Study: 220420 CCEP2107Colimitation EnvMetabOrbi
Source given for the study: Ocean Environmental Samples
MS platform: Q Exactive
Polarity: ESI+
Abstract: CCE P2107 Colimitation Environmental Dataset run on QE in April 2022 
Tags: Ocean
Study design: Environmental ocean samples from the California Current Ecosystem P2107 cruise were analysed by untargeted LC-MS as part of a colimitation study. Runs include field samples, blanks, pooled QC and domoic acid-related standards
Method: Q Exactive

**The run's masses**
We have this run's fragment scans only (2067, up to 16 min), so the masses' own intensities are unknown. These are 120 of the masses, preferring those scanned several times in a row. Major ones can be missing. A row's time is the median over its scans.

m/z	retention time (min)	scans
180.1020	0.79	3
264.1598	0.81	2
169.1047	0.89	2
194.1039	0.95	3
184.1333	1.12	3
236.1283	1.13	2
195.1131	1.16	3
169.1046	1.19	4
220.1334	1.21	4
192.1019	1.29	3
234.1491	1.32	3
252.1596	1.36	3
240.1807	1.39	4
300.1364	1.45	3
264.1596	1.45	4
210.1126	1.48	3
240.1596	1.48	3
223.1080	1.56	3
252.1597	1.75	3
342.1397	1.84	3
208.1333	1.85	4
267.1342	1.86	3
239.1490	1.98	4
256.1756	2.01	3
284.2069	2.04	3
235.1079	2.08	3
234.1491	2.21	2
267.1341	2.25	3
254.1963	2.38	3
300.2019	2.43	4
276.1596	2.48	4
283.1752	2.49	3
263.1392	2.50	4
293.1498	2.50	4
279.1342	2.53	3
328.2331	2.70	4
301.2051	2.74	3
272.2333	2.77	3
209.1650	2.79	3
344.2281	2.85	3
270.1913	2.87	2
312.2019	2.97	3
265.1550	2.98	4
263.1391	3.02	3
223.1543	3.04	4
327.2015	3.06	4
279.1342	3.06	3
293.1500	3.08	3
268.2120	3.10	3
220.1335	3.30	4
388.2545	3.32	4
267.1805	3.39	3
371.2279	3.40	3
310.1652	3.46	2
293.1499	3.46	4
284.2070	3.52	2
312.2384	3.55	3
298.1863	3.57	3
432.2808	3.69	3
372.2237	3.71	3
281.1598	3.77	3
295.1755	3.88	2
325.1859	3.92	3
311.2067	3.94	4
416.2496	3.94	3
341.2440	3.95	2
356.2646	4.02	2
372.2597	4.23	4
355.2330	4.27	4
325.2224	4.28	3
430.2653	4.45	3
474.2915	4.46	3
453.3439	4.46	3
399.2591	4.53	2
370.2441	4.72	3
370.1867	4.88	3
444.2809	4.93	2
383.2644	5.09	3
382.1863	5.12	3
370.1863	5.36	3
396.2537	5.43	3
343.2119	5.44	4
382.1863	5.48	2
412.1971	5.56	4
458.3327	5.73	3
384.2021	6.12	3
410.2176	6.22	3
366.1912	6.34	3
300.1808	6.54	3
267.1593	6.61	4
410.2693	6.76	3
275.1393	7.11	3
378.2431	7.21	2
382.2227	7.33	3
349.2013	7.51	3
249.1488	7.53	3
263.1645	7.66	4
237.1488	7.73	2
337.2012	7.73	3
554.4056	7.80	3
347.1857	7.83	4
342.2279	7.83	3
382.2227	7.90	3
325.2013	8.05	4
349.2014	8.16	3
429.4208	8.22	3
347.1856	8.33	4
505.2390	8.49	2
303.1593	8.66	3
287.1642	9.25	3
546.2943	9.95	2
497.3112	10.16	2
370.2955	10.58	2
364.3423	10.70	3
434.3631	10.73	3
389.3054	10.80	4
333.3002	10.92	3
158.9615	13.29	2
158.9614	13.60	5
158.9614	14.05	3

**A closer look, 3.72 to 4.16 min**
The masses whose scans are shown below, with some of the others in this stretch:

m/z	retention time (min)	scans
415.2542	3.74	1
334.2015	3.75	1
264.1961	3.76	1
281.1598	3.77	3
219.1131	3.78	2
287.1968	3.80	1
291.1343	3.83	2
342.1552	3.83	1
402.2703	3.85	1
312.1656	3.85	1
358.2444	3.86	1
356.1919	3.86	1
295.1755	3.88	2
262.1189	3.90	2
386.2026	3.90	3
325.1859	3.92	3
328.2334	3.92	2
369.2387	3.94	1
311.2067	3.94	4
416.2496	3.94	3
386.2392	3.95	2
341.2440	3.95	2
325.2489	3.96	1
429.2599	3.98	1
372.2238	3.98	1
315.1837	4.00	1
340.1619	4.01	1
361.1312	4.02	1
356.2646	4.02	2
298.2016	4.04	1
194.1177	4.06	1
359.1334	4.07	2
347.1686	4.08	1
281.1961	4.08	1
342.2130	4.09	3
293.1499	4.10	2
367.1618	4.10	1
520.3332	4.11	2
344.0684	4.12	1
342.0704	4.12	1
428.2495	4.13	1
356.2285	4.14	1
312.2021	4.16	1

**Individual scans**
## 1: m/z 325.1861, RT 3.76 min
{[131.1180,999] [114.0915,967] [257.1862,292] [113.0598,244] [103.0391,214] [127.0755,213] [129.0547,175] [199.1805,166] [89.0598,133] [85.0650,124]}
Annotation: Ion formula C14H29O8+; adduct and structure open. This scan alone may not settle the call. Some main peaks are unassigned, so the spectrum may be mixed.

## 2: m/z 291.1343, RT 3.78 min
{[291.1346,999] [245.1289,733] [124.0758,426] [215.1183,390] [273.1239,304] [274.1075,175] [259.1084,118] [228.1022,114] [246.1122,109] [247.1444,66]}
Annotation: Ion formula C15H19N2O4+; adduct and structure open.
Peaks: 291.1346 = precursor; 274.1075 = C15H16NO4+ loss of NH3; 273.1239 = C15H17N2O3+ loss of H2O; 259.1084 = C14H15N2O3+ loss of CH4O; 247.1444 = C14H19N2O2+ loss of CO2; 246.1122 = C14H16NO3+ loss of CH3NO; 245.1289 = C14H17N2O2+ loss of CH2O2; 228.1022 = C14H14NO2+ loss of CH5NO2; 215.1183 = C13H15N2O+ loss of C2H4O3; 124.0758 = C7H10NO+

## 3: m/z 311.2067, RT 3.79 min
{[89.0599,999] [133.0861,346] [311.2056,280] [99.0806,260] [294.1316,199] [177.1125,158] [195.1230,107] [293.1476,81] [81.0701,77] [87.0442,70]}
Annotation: C14H31O7+; most likely C14H30O7 as [M+H]+. No structure assigned.
Peaks: 311.2056 = precursor; 195.1230 = C8H19O5+; 177.1125 = C8H17O4+; 133.0861 = C6H13O3+; 99.0806 = C6H11O+; 89.0599 = C4H9O2+; 87.0442 = C4H7O2+; 81.0701 = C6H9+
Ranked candidates for C14H30O7 [M+H]+: 0.23 CCC(CO)(CO)COCCOCCOCCOCCO; 0.77 not listed

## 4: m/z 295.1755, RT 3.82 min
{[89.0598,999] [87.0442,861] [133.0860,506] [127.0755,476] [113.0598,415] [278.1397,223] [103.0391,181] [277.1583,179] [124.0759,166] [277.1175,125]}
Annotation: Small ions: 133.0860 C6H13O3+, 124.0759 C7H10NO+, 103.0391 C4H7O3+, 89.0598 C4H9O2+, 87.0442 C4H7O2+. Possible markers: 133.0860 (polyethylene glycol unit), 89.0598 (polyethylene glycol unit). Ranked ion formulas (unconfirmed): C13H27O7+ 0.38.

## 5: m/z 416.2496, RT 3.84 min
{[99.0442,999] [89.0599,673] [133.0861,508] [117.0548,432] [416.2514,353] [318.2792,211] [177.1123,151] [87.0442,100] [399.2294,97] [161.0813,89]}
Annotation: C17H38NO10+; most likely C17H34O10 as [M+NH4]+. No structure assigned.
Peaks: 416.2514 = precursor; 177.1123 = C8H17O4+; 161.0813 = C7H13O4+; 133.0861 = C6H13O3+; 117.0548 = C5H9O3+; 99.0442 = C5H7O2+; 89.0599 = C4H9O2+; 87.0442 = C4H7O2+
Ranked candidates for C17H34O10 [M+NH4]+: 0.10 COC(=O)COCCOCCOCCOCCOCCOCCOCCO; 0.09 O=C(O)CCOCCOCCOCCOCCOCCOCCOCCO; 0.81 not listed

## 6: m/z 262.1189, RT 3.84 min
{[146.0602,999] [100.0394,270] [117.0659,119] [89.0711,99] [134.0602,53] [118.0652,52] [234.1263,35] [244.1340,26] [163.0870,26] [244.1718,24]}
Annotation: C13H16N3O3+; most likely C13H15N3O3 as [M+H]+. No structure assigned.
Peaks: 146.0602 = C9H8NO+; 134.0602 = C8H8NO+; 118.0652 = C8H8N+; 117.0659 = C4H9N2O2+; 100.0394 = C4H6NO2+; 89.0711 = C3H9N2O+

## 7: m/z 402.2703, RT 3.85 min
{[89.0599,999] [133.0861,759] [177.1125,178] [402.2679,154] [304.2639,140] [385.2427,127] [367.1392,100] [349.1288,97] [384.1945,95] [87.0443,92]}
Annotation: C17H40NO9+; most likely C17H36O9 as [M+NH4]+. No structure assigned. Likely class: Organooxygen compounds.
Peaks: 402.2679 = precursor; 385.2427 = C17H37O9+ loss of NH3; 177.1125 = C8H17O4+; 133.0861 = C6H13O3+; 89.0599 = C4H9O2+; 87.0443 = C4H7O2+

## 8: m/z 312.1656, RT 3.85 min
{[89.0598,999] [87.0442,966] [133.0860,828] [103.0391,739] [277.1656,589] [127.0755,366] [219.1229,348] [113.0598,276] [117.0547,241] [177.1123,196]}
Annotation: Tentative composition C12H26NO8+.
Peaks: 219.1229 = C10H19O5+ loss of C2H7NO3; 177.1123 = C8H17O4+; 133.0860 = C6H13O3+; 127.0755 = C7H11O2+; 117.0547 = C5H9O3+; 113.0598 = C6H9O2+; 103.0391 = C4H7O3+; 89.0598 = C4H9O2+; 87.0442 = C4H7O2+
Ranked candidates for C12H22O8 [M+NH4]+: 0.10 O=C(O)CCOCCOCCOCCOCCC(=O)O; 0.90 not listed

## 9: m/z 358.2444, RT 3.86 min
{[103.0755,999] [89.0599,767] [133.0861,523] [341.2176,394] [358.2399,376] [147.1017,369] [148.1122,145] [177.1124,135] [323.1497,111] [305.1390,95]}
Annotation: Tentatively COCCOCCOCCOCCOCCOCCOCCO or a related isomer (C15H32O8, [M+NH4]+). Likely class: Organooxygen compounds.
Peaks: 358.2399 = precursor; 341.2176 = C15H33O8+ loss of NH3; 177.1124 = C8H17O4+; 147.1017 = C7H15O3+; 133.0861 = C6H13O3+; 103.0755 = C5H11O2+; 89.0599 = C4H9O2+
Ranked candidates for C15H32O8 [M+NH4]+: 0.40 COCCOCCOCCOCCOCCOCCOCCO; 0.60 not listed

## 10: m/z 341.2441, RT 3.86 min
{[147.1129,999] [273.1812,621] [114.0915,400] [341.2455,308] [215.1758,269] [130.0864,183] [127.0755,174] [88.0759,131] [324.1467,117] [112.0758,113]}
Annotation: C18H33N2O4+; most likely C18H32N2O4 as [M+H]+. No structure assigned.
Peaks: 341.2455 = precursor; 273.1812 = C13H25N2O4+ loss of C5H8; 215.1758 = C11H23N2O2+; 147.1129 = C6H15N2O2+; 130.0864 = C6H12NO2+; 127.0755 = C7H11O2+; 114.0915 = C6H12NO+; 112.0758 = C6H10NO+; 88.0759 = C4H10NO+

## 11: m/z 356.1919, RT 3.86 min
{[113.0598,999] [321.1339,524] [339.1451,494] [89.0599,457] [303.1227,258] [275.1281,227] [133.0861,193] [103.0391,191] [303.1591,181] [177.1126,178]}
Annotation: Tentative composition C14H30NO9+. This spectrum alone may not be enough to confirm it.
Peaks: 177.1126 = C8H17O4+; 133.0861 = C6H13O3+; 113.0598 = C6H9O2+; 103.0391 = C4H7O3+; 89.0599 = C4H9O2+

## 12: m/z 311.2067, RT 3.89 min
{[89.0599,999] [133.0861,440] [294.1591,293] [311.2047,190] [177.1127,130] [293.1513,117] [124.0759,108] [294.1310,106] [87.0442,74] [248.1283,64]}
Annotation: C14H31O7+; most likely C14H30O7 as [M+H]+. No structure assigned.
Peaks: 311.2047 = precursor; 177.1127 = C8H17O4+; 133.0861 = C6H13O3+; 89.0599 = C4H9O2+; 87.0442 = C4H7O2+
Ranked candidates for C14H30O7 [M+H]+: 0.22 CCC(CO)(CO)COCCOCCOCCOCCO; 0.78 not listed

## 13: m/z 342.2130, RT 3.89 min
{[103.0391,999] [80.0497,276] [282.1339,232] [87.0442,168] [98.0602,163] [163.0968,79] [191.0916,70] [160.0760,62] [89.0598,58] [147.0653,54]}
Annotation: Ranked ion formulas (unconfirmed): C14H32NO8+ 0.72. Assuming C14H32NO8+: assigned product ions: 163.0968 C7H15O4+, 160.0760 C10H10NO+, 147.0653 C6H11O4+, 103.0391 C4H7O3+, 89.0598 C4H9O2+, 87.0442 C4H7O2+.

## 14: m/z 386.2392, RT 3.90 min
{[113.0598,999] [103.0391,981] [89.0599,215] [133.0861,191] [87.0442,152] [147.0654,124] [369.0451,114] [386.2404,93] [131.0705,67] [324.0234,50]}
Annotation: C16H36NO9+; most likely C16H32O9 as [M+NH4]+. No structure assigned.
Peaks: 386.2404 = precursor; 147.0654 = C6H11O4+; 133.0861 = C6H13O3+; 131.0705 = C6H11O3+; 113.0598 = C6H9O2+; 103.0391 = C4H7O3+; 89.0599 = C4H9O2+; 87.0442 = C4H7O2+

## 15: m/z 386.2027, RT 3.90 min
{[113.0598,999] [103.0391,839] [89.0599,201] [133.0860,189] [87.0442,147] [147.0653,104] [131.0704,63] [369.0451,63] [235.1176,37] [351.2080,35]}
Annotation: C15H32NO10+; most likely C15H28O10 as [M+NH4]+. No structure assigned.
Peaks: 147.0653 = C6H11O4+; 133.0860 = C6H13O3+; 131.0704 = C6H11O3+; 113.0598 = C6H9O2+; 103.0391 = C4H7O3+; 89.0599 = C4H9O2+; 87.0442 = C4H7O2+
Ranked candidates for C15H28O10 [M+NH4]+: 0.26 COC(=O)COCCOCCOCCOCCOCCOCC(=O)O; 0.74 not listed

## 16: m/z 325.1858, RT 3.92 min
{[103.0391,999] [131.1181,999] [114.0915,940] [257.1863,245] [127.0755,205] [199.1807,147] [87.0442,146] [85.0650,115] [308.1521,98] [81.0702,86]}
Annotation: Tentative composition C14H29O8+. This scan alone may not settle the call.

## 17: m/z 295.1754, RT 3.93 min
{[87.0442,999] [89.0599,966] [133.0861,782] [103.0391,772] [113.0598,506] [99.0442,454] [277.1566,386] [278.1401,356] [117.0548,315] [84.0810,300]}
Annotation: Small ions: 133.0861 C6H13O3+, 117.0548 C5H9O3+, 103.0391 C4H7O3+, 89.0599 C4H9O2+, 87.0442 C4H7O2+, 84.0810 C5H10N+. Possible markers: 133.0861 (polyethylene glycol unit), 89.0599 (polyethylene glycol unit), 84.0810 (lysine or pipecolate immonium).

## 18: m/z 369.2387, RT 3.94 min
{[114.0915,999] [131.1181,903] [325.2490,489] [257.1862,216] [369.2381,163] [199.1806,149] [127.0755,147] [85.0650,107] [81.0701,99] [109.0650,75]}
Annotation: Tentative composition C19H33N2O5+.
Peaks: 369.2381 = precursor; 325.2490 = C18H33N2O3+ loss of CO2; 257.1862 = C13H25N2O3+; 199.1806 = C11H23N2O+; 131.1181 = C6H15N2O+; 127.0755 = C7H11O2+; 114.0915 = C6H12NO+; 109.0650 = C7H9O+; 85.0650 = C5H9O+; 81.0701 = C6H9+

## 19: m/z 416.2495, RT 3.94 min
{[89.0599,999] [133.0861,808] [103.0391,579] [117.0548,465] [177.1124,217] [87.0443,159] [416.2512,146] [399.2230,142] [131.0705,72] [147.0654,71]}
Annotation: C17H38NO10+; most likely C17H34O10 as [M+NH4]+. No structure assigned.
Peaks: 416.2512 = precursor; 399.2230 = C17H35O10+ loss of NH3; 177.1124 = C8H17O4+; 147.0654 = C6H11O4+; 133.0861 = C6H13O3+; 131.0705 = C6H11O3+; 117.0548 = C5H9O3+; 103.0391 = C4H7O3+; 89.0599 = C4H9O2+; 87.0443 = C4H7O2+
Ranked candidates for C17H34O10 [M+NH4]+: 0.37 COC(=O)COCCOCCOCCOCCOCCOCCOCCO; 0.07 O=C(O)CCOCCOCCOCCOCCOCCOCCOCCO; 0.56 not listed

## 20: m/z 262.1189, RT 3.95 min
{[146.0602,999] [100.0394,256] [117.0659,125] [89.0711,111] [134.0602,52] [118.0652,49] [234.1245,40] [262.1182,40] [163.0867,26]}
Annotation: C13H16N3O3+; most likely C13H15N3O3 as [M+H]+. No structure assigned.
Peaks: 262.1182 = precursor; 234.1245 = C12H16N3O2+ loss of CO; 146.0602 = C9H8NO+; 134.0602 = C8H8NO+; 118.0652 = C8H8N+; 117.0659 = C4H9N2O2+; 100.0394 = C4H6NO2+; 89.0711 = C3H9N2O+

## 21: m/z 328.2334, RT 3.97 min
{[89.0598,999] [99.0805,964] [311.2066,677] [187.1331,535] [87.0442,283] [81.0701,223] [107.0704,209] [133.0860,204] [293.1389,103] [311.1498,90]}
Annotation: Appears at about the same time as scan 3, and together they fit one molecule, C14H30O7, as [M+H]+ there and [M+NH4]+ here. The ion is then C14H34NO7+.
Peaks: 311.2066 = C14H31O7+ loss of NH3; 133.0860 = C6H13O3+; 107.0704 = C4H11O3+; 99.0805 = C6H11O+; 89.0598 = C4H9O2+; 87.0442 = C4H7O2+; 81.0701 = C6H9+

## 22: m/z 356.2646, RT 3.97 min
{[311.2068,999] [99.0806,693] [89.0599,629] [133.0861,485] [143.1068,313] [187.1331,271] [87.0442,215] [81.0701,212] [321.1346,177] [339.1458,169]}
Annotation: C16H38NO7+; most likely C16H34O7 as [M+NH4]+. No structure assigned. Likely class: Organooxygen compounds.
Peaks: 311.2068 = C14H31O7+ loss of C2H7N; 187.1331 = C10H19O3+; 143.1068 = C8H15O2+; 133.0861 = C6H13O3+; 99.0806 = C6H11O+; 89.0599 = C4H9O2+; 87.0442 = C4H7O2+; 81.0701 = C6H9+

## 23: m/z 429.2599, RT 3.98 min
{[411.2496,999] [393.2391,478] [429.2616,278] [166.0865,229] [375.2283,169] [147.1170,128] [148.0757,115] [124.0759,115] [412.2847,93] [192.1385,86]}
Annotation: C21H37N2O7+; most likely C21H36N2O7 as [M+H]+. No structure assigned.
Peaks: 429.2616 = precursor; 411.2496 = C21H35N2O6+ loss of H2O; 393.2391 = C21H33N2O5+ loss of 2 H2O; 375.2283 = C21H31N2O4+ loss of 3 H2O; 192.1385 = C12H18NO+; 166.0865 = C9H12NO2+; 148.0757 = C9H10NO+; 147.1170 = C11H15+; 124.0759 = C7H10NO+

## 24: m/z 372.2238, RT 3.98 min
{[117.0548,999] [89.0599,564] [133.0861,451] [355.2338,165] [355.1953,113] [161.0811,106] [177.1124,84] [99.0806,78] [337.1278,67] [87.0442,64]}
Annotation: [M+NH4]+ of C15H30O9, probably COC(=O)COCCOCCOCCOCCOCCOCCO. Likely class: Carboxylic acids and derivatives.
Peaks: 177.1124 = C8H17O4+ (*CCOCCOCCOCCO); 161.0811 = C7H13O4+; 133.0861 = C6H13O3+ (*CCOCCOCCO); 117.0548 = C5H9O3+; 99.0806 = C6H11O+; 89.0599 = C4H9O2+ (*CCOCCO); 87.0442 = C4H7O2+
Ranked candidates for C15H30O9 [M+NH4]+: 0.71 COC(=O)COCCOCCOCCOCCOCCOCCO; 0.05 O=C(O)CCOCCOCCOCCOCCOCCOCCO; 0.24 not listed

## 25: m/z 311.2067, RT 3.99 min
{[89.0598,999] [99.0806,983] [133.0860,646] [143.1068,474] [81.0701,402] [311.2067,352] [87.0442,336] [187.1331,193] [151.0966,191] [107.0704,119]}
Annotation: C14H31O7+; most likely C14H30O7 as [M+H]+. No structure assigned.
Peaks: 311.2067 = precursor; 151.0966 = C6H15O4+; 143.1068 = C8H15O2+; 133.0860 = C6H13O3+; 107.0704 = C4H11O3+; 99.0806 = C6H11O+; 89.0598 = C4H9O2+; 87.0442 = C4H7O2+; 81.0701 = C6H9+

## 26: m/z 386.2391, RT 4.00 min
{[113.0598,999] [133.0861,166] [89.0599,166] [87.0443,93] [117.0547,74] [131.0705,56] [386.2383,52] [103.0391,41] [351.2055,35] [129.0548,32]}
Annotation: C16H36NO9+; most likely C16H32O9 as [M+NH4]+. No structure assigned.
Peaks: 386.2383 = precursor; 133.0861 = C6H13O3+; 131.0705 = C6H11O3+; 117.0547 = C5H9O3+; 113.0598 = C6H9O2+; 103.0391 = C4H7O3+; 89.0599 = C4H9O2+; 87.0443 = C4H7O2+

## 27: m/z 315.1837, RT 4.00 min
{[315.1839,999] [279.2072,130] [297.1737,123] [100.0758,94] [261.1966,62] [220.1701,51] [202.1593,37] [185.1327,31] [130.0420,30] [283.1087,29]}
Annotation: Precursor loses H2O to 297.1737, HCl to 279.2072. Small ions: 100.0758 C5H10NO+. Ranked ion formulas (unconfirmed): C16H28ClN2O2+ 0.17.

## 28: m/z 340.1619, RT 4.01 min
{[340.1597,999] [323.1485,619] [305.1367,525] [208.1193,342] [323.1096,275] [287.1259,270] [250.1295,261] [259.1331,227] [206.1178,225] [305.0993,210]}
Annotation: Precursor loses C5H8O4 to 208.1193.

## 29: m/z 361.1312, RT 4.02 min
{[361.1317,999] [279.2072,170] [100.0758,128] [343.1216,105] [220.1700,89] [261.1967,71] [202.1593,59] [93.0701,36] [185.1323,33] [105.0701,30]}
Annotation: Precursor loses H2O to 343.1216. Small ions: 105.0701 C8H9+, 100.0758 C5H10NO+, 93.0701 C7H9+.

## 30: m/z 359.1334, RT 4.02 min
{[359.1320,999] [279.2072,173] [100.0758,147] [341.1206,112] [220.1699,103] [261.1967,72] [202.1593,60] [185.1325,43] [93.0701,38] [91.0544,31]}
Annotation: Small ions: 100.0758 C5H10NO+, 93.0701 C7H9+, 91.0544 C7H7+. Possible markers: 91.0544 (benzyl or tropylium).

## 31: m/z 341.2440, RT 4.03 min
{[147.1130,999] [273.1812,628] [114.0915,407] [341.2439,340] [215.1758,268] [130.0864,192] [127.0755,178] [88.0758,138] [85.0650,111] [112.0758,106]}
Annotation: C18H33N2O4+; most likely C18H32N2O4 as [M+H]+. No structure assigned.
Peaks: 341.2439 = precursor; 273.1812 = C13H25N2O4+ loss of C5H8; 215.1758 = C11H23N2O2+; 147.1130 = C6H15N2O2+; 130.0864 = C6H12NO2+; 127.0755 = C7H11O2+; 114.0915 = C6H12NO+; 112.0758 = C6H10NO+; 88.0758 = C4H10NO+; 85.0650 = C5H9O+

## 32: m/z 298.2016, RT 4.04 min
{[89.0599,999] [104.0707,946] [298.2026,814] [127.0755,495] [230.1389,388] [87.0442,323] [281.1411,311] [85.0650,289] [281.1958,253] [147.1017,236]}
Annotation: Ion formula C16H28NO4+; adduct and structure open.
Peaks: 298.2026 = precursor; 230.1389 = C11H20NO4+ loss of C5H8; 147.1017 = C7H15O3+; 127.0755 = C7H11O2+; 104.0707 = C4H10NO2+; 87.0442 = C4H7O2+; 85.0650 = C5H9O+

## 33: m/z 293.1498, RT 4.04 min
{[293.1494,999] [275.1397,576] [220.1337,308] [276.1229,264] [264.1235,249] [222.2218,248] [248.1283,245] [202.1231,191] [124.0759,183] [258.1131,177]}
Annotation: Ion formula C15H21N2O4+; adduct and structure open.
Peaks: 293.1494 = precursor; 276.1229 = C15H18NO4+ loss of NH3; 275.1397 = C15H19N2O3+ loss of H2O; 264.1235 = C14H18NO4+ loss of CH3N; 258.1131 = C15H16NO3+ loss of H2O + NH3; 248.1283 = C14H18NO3+ loss of CH3NO; 220.1337 = C13H18NO2+ loss of C2H3NO2; 202.1231 = C13H16NO+ loss of C2H5NO3; 124.0759 = C7H10NO+
Ranked candidates for C15H20N2O4 [M+H]+: 0.15 Epiderstatin, CC1CC(C)C(O)=NC1=CC(=O)CC1CC(=O)N=C(O)C1; 0.09 Bripiodionen, CC(C)C1OC(=C2C(=O)C(CC(N)=O)N=C2O)C=CC1C; 0.76 not listed

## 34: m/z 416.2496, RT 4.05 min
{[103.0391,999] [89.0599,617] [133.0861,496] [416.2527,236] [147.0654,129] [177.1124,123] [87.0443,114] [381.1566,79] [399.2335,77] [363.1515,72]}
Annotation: C17H38NO10+; most likely C17H34O10 as [M+NH4]+. No structure assigned.
Peaks: 416.2527 = precursor; 177.1124 = C8H17O4+; 147.0654 = C6H11O4+; 133.0861 = C6H13O3+; 103.0391 = C4H7O3+; 89.0599 = C4H9O2+; 87.0443 = C4H7O2+
Ranked candidates for C17H34O10 [M+NH4]+: 0.37 COC(=O)COCCOCCOCCOCCOCCOCCOCCO; 0.07 O=C(O)CCOCCOCCOCCOCCOCCOCCOCCO; 0.56 not listed

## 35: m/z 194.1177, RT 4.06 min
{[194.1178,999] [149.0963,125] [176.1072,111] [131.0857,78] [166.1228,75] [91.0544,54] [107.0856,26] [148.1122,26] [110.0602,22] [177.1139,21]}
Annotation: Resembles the [M+H]+ spectrum of Anatoxin A (CC(=O)C1=CCCC2CCC1N2, m/z 166.1226); the precursor differs by +CO. Likely C11H15NO2, observed as [M+H]+. The formula is firmer than the structure.
Peaks: 194.1178 = precursor; 176.1072 = C11H14NO+ loss of H2O; 166.1228 = C10H16NO+ loss of CO; 149.0963 = C10H13O+ loss of CH3NO; 148.1122 = C10H14N+ loss of CH2O2; 131.0857 = C10H11+ loss of CH5NO2; 110.0602 = C6H8NO+ loss of C5H8O; 107.0856 = C8H11+ loss of C3H5NO2; 91.0544 = C7H7+

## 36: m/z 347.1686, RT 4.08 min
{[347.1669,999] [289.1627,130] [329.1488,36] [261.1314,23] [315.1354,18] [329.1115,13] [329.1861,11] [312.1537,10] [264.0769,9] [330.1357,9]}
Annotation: C14H28NaO8+; most likely C14H28O8 as [M+Na]+. No structure assigned. This ion alone may not settle the call.
Peaks: 347.1669 = precursor; 289.1627 = C12H26NaO6+ loss of C2H2O2; 261.1314 = C10H22NaO6+ loss of C4H6O2

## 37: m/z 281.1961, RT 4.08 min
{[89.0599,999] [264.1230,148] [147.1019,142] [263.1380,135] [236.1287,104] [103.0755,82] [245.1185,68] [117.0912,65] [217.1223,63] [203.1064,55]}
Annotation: C13H29O6+; most likely C13H28O6 as [M+H]+. No structure assigned.
Peaks: 147.1019 = C7H15O3+; 117.0912 = C6H13O2+; 103.0755 = C5H11O2+; 89.0599 = C4H9O2+

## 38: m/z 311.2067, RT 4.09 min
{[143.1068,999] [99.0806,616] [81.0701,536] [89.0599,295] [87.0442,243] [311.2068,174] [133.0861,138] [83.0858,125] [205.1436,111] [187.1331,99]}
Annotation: C14H31O7+; most likely C14H30O7 as [M+H]+. No structure assigned.
Peaks: 311.2068 = precursor; 205.1436 = C10H21O4+; 143.1068 = C8H15O2+; 133.0861 = C6H13O3+; 99.0806 = C6H11O+; 89.0599 = C4H9O2+; 87.0442 = C4H7O2+; 83.0858 = C6H11+; 81.0701 = C6H9+

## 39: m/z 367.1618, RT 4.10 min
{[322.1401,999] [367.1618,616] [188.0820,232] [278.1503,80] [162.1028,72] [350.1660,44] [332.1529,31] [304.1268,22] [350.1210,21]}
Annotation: Tentative composition C16H23N4O6+.
Peaks: 367.1618 = precursor; 322.1401 = C15H20N3O5+ loss of CH3NO; 278.1503 = C14H20N3O3+ loss of C2H3NO3; 188.0820 = C10H10N3O+; 162.1028 = C9H12N3+

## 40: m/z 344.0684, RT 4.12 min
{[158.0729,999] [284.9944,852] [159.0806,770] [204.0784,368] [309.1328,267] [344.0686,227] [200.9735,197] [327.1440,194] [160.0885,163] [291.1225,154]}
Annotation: Likely calcium adduct ion: CaC9H22NO8S+.

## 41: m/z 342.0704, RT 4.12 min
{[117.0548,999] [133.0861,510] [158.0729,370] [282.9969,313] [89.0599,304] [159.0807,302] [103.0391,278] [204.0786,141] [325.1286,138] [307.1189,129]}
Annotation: Tentative composition C15H21BrNO3+.
Peaks: 282.9969 = C12H12BrO3+ loss of C3H9N; 204.0786 = C12H12O3+•; 159.0807 = C11H11O+; 158.0729 = C11H10O+•; 117.0548 = C5H9O3+; 103.0391 = C4H7O3+

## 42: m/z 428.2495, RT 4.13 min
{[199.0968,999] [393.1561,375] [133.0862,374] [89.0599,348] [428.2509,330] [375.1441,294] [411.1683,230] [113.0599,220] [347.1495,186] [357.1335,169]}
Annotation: Small ions: 133.0862 C6H13O3+, 113.0599 C6H9O2+, 89.0599 C4H9O2+. Possible markers: 133.0862 (polyethylene glycol unit), 89.0599 (polyethylene glycol unit).

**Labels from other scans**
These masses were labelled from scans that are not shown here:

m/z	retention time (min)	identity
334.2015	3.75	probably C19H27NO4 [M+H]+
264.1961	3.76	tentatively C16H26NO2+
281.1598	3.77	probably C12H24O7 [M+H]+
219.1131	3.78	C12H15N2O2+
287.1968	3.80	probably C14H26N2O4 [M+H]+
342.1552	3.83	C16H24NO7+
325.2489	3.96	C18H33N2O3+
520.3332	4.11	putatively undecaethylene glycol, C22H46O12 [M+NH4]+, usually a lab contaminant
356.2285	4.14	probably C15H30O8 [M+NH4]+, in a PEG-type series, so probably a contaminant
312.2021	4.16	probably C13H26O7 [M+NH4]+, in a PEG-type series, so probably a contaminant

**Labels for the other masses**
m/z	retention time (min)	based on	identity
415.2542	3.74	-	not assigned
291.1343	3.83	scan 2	C15H19N2O4+
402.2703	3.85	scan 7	probably C17H36O9 [M+NH4]+, in a PEG-type series, so probably a contaminant
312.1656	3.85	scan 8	tentatively C12H26NO8+
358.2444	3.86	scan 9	tentatively COCCOCCOCCOCCOCCOCCOCCO or an isomer, C15H32O8 [M+NH4]+, usually a lab contaminant
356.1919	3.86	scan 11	tentatively C14H30NO9+
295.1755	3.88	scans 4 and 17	not assigned
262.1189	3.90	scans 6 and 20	probably C13H15N3O3 [M+H]+
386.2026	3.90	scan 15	probably C15H28O10 [M+NH4]+
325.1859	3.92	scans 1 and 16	probably C14H29O8+ (the spectrum may be mixed)
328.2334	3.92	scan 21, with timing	probably [M+NH4]+ of the molecule that gives 311.2067 (C14H30O7), in a PEG-type series, so probably a contaminant
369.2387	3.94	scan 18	tentatively C19H33N2O5+
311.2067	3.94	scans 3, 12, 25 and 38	probably C14H30O7 [M+H]+, in a PEG-type series, so probably a contaminant
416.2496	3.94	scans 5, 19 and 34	probably C17H34O10 [M+NH4]+
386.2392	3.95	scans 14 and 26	probably C16H32O9 [M+NH4]+
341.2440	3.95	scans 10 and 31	probably C18H32N2O4 [M+H]+
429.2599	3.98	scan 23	probably C21H36N2O7 [M+H]+
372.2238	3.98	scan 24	likely COC(=O)COCCOCCOCCOCCOCCOCCO, C15H30O9 [M+NH4]+, usually a lab contaminant
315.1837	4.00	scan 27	not assigned
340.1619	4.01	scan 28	not assigned
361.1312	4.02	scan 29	not assigned
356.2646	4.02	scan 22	probably C16H34O7 [M+NH4]+
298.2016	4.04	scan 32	C16H28NO4+
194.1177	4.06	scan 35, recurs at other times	probably C11H15NO2 [M+H]+ (perhaps background, or a peak's tail)
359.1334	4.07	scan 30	not assigned
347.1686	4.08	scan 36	probably C14H28O8 [M+Na]+
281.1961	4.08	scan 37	probably C13H28O6 [M+H]+
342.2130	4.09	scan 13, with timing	probably [M+NH4]+ of the molecule that gives 347.1686 (C14H28O8)
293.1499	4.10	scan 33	C15H21N2O4+
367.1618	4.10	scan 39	tentatively C16H23N4O6+
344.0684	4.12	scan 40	probably a calcium adduct ion
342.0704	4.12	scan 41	tentatively C15H21BrNO3+
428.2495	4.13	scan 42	not assigned

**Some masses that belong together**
- At 3.94 min, 2 masses probably come from one molecule, C14H30O7, in a PEG-type series, so probably a contaminant: 311.2067 [M+H]+ and 328.2334 [M+NH4]+.
- At 4.08 min, 2 masses probably come from one molecule, C14H28O8: 347.1686 [M+Na]+ and 342.2130 [M+NH4]+.